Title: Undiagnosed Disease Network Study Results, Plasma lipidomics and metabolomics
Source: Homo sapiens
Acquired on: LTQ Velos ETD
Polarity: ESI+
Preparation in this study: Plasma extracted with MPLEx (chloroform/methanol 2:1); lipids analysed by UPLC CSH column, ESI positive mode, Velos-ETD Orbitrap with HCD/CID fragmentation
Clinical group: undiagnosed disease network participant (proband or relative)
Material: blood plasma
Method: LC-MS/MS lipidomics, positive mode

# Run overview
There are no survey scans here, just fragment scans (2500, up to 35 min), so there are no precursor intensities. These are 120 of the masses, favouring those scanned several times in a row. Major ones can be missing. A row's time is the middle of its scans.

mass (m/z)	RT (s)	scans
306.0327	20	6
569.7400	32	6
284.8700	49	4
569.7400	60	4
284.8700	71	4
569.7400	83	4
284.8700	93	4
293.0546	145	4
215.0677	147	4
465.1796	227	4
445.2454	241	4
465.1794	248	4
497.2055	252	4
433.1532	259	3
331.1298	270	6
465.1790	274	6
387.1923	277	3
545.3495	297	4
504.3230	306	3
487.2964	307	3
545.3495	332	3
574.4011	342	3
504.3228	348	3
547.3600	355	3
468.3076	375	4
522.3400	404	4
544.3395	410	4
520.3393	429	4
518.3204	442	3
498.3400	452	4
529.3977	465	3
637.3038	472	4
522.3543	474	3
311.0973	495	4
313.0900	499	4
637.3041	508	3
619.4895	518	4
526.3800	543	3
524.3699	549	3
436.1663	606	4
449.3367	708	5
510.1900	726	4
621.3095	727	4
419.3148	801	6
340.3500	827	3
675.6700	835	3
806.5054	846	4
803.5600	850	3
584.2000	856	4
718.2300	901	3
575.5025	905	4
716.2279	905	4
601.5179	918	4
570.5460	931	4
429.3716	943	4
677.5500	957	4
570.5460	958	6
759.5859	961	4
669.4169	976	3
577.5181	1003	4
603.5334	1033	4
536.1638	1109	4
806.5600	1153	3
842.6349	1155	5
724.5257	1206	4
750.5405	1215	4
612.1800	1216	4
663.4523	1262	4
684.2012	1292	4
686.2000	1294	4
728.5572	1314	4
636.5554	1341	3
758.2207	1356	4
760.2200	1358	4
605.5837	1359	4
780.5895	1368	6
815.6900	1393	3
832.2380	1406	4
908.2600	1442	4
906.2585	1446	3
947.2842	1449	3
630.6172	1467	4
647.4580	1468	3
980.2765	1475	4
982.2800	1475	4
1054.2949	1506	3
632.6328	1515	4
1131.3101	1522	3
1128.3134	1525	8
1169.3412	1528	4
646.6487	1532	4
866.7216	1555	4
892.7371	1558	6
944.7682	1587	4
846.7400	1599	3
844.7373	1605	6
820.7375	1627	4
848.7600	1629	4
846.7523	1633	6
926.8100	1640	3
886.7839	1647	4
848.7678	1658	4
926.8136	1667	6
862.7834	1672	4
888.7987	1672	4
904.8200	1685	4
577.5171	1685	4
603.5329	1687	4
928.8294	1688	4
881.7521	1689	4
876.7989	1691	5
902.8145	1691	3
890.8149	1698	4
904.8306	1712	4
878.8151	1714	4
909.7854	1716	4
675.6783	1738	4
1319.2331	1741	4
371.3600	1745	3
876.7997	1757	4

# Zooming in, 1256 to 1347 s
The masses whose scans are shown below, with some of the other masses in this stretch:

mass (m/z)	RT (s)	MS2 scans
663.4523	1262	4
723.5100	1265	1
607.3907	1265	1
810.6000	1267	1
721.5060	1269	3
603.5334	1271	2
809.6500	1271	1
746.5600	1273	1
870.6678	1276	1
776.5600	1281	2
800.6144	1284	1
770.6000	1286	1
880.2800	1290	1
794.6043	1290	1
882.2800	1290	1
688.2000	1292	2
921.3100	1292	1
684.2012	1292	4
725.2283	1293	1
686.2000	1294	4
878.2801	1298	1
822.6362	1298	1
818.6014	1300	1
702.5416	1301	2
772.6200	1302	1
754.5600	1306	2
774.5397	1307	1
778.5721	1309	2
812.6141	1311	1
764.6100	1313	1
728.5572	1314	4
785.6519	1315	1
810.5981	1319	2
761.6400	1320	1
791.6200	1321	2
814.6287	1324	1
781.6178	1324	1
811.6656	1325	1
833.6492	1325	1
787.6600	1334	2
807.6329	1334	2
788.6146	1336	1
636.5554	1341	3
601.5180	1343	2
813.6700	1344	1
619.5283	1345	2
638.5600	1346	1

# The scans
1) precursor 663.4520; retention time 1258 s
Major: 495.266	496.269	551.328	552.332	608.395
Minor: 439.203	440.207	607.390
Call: Likely Tris(2,4-di-tert-butylphenyl)phosphate, CC(C)(C)c1ccc(OP(=O)(Oc2ccc(C(C)(C)C)cc2C(C)(C)C)Oc2ccc(C(C)(C)C)cc2C(C)(C)C)c(C(C)(C)C)c1 (C42H63O4P, [M+H]+).

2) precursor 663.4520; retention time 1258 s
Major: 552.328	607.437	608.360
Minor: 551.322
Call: The ion is C42H64O4P+. A better scan would help confirm this. Much of the strong signal is not assigned to this ion.

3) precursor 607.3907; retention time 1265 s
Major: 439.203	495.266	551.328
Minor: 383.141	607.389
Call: C38H56O4P+; most likely C38H55O4P as [M+H]+. No structure assigned. (p = 0.88).
Fragment ions: m/z 607.389 precursor; m/z 551.328 C34H48O4P+ (C4H8 lost); m/z 495.266 C30H40O4P+ (C8H16 lost); m/z 439.203 C26H32O4P+ (C12H24 lost)
Possible structures for C38H55O4P [M+H]+ (probability): CC(C)(C)c1ccc(OP(=O)(Oc2ccc(C(C)(C)C)cc2C(C)(C)C)Oc2ccc(C(C)(C)C)cc2C(C)(C)C)cc1 (in silico) (0.16); (2-tert-butylphenyl) bis(2,4-ditert-butylphenyl) phosphate, CC(C)(C)c1ccc(OP(=O)(Oc2ccccc2C(C)(C)C)Oc2ccc(C(C)(C)C)cc2C(C)(C)C)c(C(C)(C)C)c1 (0.04); none of these (0.80)

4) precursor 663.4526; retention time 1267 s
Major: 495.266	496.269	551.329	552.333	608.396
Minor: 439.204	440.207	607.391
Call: Likely Tris(2,4-di-tert-butylphenyl)phosphate, CC(C)(C)c1ccc(OP(=O)(Oc2ccc(C(C)(C)C)cc2C(C)(C)C)Oc2ccc(C(C)(C)C)cc2C(C)(C)C)c(C(C)(C)C)c1 (C42H63O4P, [M+H]+).

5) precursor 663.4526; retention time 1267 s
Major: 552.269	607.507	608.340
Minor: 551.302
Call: The ion is C42H64O4P+. A better scan would help confirm this. Much of the strong signal is not assigned to this ion.

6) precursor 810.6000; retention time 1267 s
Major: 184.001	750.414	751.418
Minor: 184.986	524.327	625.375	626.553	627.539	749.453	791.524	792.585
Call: Tentatively the lipid PC 38:4 (C46H84NO8P, [M+H]+). (p = 0.56).
Fragment ions: m/z 184.001 C3H7NO6P+

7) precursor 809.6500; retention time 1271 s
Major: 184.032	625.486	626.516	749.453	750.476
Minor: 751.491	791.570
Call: Ion formula probably C47H90N2O6P+. A better scan would help confirm this. Much of the strong signal is not assigned to this ion.

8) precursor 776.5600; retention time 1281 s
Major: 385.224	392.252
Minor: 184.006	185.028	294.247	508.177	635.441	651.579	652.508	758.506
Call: The ion is C45H79NO7P+. A better scan would help confirm this.

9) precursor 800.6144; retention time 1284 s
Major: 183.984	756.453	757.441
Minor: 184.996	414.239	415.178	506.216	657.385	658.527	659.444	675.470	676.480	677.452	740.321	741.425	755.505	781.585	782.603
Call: Ion formula probably C45H87NO8P+. Much of the strong signal is not assigned to this ion.

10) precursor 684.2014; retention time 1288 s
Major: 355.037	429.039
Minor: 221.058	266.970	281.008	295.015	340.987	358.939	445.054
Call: Likely siloxane background ion. A better scan would help confirm this. (p = 0.93)

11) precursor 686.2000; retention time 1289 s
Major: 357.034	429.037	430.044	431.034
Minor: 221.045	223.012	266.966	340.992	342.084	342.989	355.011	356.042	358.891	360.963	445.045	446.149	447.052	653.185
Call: Likely siloxane background ion. A better scan would help confirm this. (p = 0.93)

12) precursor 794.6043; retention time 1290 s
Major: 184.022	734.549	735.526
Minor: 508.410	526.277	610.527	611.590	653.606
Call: Ion formula probably C46H85NO7P+. A better scan would help confirm this.

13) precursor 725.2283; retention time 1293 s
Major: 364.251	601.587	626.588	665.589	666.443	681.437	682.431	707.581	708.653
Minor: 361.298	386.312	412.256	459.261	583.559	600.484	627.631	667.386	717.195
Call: Ion formula probably C33H41O18+. A better scan would help confirm this. Much of the strong signal is not assigned to this ion.

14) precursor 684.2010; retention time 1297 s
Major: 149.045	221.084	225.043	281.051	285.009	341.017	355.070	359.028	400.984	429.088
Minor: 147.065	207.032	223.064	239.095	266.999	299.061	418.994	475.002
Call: By mass alone: 149.045 C5H9O5+, 147.065 C6H11O4+.

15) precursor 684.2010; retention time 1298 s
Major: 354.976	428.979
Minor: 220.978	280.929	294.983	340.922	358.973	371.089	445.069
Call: Likely siloxane background ion. A better scan would help confirm this. (p = 0.93)

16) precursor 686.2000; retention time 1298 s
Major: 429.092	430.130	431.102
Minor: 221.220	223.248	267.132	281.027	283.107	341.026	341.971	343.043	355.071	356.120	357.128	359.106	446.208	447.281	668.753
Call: Likely siloxane background ion. A better scan would help confirm this. (p = 0.93)

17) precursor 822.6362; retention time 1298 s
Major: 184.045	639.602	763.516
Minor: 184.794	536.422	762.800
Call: Ion formula probably C48H89NO7P+. A better scan would help confirm this.

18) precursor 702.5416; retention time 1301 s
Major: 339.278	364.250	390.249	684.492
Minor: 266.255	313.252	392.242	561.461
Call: Ion formula probably C39H77NO7P+. A better scan would help confirm this.

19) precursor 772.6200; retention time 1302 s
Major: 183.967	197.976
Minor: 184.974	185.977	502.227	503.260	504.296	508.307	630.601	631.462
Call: Ion formula probably C44H87NO7P+. A better scan would help confirm this. Much of the strong signal is not assigned to this ion.

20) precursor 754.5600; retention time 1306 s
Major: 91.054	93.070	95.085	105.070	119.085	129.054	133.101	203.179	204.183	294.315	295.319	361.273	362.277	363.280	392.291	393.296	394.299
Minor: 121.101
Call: By mass alone: 133.101 C10H13+, 129.054 C6H9O3+, 121.101 C9H13+, 119.085 C9H11+, 105.070 C8H9+, 95.085 C7H11+, 93.070 C7H9+, 91.054 C7H7+. Possible markers: 91.054 (benzyl or tropylium).

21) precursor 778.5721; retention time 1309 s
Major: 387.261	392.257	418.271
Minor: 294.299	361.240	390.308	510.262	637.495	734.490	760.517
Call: The ion is C45H81NO7P+. A better scan would help confirm this. (p = 0.94).
Fragment ions: m/z 637.495 C38H70O5P+ (C7H11NO2 lost); m/z 418.271 C21H41NO5P+

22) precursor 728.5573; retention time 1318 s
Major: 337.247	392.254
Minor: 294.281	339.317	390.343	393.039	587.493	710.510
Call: The ion is C41H79NO7P+. A better scan would help confirm this.

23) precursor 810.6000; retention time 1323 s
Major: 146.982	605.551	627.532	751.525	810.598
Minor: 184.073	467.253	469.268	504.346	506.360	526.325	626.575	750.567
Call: Ion formula probably C44H86NNaO8P+. A better scan would help confirm this. (p = 0.89).
Fragment ions: m/z 810.598 precursor; m/z 751.525 C41H77NaO8P+ (C3H9N lost); m/z 605.551 C39H73O4+; m/z 146.982 C2H5NaO4P+

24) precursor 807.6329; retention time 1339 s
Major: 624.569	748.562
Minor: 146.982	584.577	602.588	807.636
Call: Tentatively the lipid SM 40:2;O2 (C45H89N2O6P, [M+Na]+). (p = 0.51).
Fragment ions: m/z 807.636 precursor; m/z 748.562 C42H80NNaO6P+ (C3H9N lost); m/z 146.982 C2H5NaO4P+

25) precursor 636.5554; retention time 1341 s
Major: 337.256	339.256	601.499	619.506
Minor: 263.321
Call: Ion formula probably C39H74NO5+. A better scan would help confirm this. Much of the strong signal is not assigned to this ion.

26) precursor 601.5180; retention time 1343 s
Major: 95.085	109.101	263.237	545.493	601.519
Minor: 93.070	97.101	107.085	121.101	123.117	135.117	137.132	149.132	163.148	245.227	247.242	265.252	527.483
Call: Ion formula probably C39H69O4+. (p = 0.85).
Fragment ions: m/z 601.519 precursor; m/z 545.493 C36H65O3+ (C3H4O lost); m/z 527.483 C36H63O2+ (C3H6O2 lost); m/z 265.252 C18H33O+; m/z 263.237 C18H31O+; m/z 247.242 C18H31+; m/z 245.227 C18H29+; m/z 163.148 C12H19+; m/z 149.132 C11H17+; m/z 137.132 C10H17+; m/z 135.117 C10H15+; m/z 123.117 C9H15+; m/z 121.101 C9H13+; m/z 109.101 C8H13+; m/z 107.085 C8H11+; m/z 97.101 C7H13+; m/z 95.085 C7H11+; m/z 93.070 C7H9+

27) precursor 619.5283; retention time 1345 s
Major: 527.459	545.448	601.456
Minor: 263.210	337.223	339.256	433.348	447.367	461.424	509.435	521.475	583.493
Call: Ion formula probably C39H71O5+. A better scan would help confirm this. Much of the strong signal is not assigned to this ion.

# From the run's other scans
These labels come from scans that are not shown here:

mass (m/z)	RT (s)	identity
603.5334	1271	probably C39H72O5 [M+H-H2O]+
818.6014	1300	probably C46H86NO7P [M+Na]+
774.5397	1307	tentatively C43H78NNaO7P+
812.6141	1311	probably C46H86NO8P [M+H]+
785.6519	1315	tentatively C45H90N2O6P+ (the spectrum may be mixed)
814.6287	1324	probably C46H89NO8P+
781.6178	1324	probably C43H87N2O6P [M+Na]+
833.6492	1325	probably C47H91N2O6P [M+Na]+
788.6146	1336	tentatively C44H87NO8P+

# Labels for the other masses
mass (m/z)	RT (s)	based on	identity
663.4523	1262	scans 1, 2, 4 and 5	likely Tris(2,4-di-tert-butylphenyl)phosphate, C42H63O4P [M+H]+, usually a lab contaminant
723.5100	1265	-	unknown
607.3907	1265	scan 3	probably C38H55O4P [M+H]+
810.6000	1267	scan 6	tentatively PC 38:4, C46H84NO8P [M+H]+
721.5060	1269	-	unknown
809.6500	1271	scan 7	tentatively C47H90N2O6P+ (the spectrum may be mixed)
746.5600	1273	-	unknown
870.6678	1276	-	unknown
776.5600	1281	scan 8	probably C45H79NO7P+
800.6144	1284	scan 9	tentatively C45H87NO8P+ (the spectrum may be mixed)
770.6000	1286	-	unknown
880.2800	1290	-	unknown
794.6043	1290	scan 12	tentatively C46H85NO7P+
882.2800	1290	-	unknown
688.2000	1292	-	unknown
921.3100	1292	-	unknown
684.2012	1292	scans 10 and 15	probably a siloxane background ion
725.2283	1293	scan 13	tentatively C33H41O18+ (the spectrum may be mixed)
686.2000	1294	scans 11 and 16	probably a siloxane background ion
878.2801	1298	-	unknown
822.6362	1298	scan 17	tentatively C48H89NO7P+
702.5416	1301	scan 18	tentatively C39H77NO7P+
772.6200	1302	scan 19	tentatively C44H87NO7P+ (the spectrum may be mixed)
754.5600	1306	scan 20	unknown
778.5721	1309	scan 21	probably C45H81NO7P+
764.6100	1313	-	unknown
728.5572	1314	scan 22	probably C41H79NO7P+
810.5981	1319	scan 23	tentatively C44H86NNaO8P+
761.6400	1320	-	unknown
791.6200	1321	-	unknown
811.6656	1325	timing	probably [M+H]+ of the molecule that gives 833.6492 (C47H91N2O6P)
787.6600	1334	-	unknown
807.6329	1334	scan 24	tentatively SM 40:2;O2, C45H89N2O6P [M+Na]+
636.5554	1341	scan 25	tentatively C39H74NO5+ (the spectrum may be mixed)
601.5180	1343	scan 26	tentatively C39H69O4+
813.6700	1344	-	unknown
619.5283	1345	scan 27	tentatively C39H71O5+ (the spectrum may be mixed)
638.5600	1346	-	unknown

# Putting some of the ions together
- At 1325 s, 2 masses probably come from one molecule, C47H91N2O6P: 833.6492 [M+Na]+ and 811.6656 [M+H]+.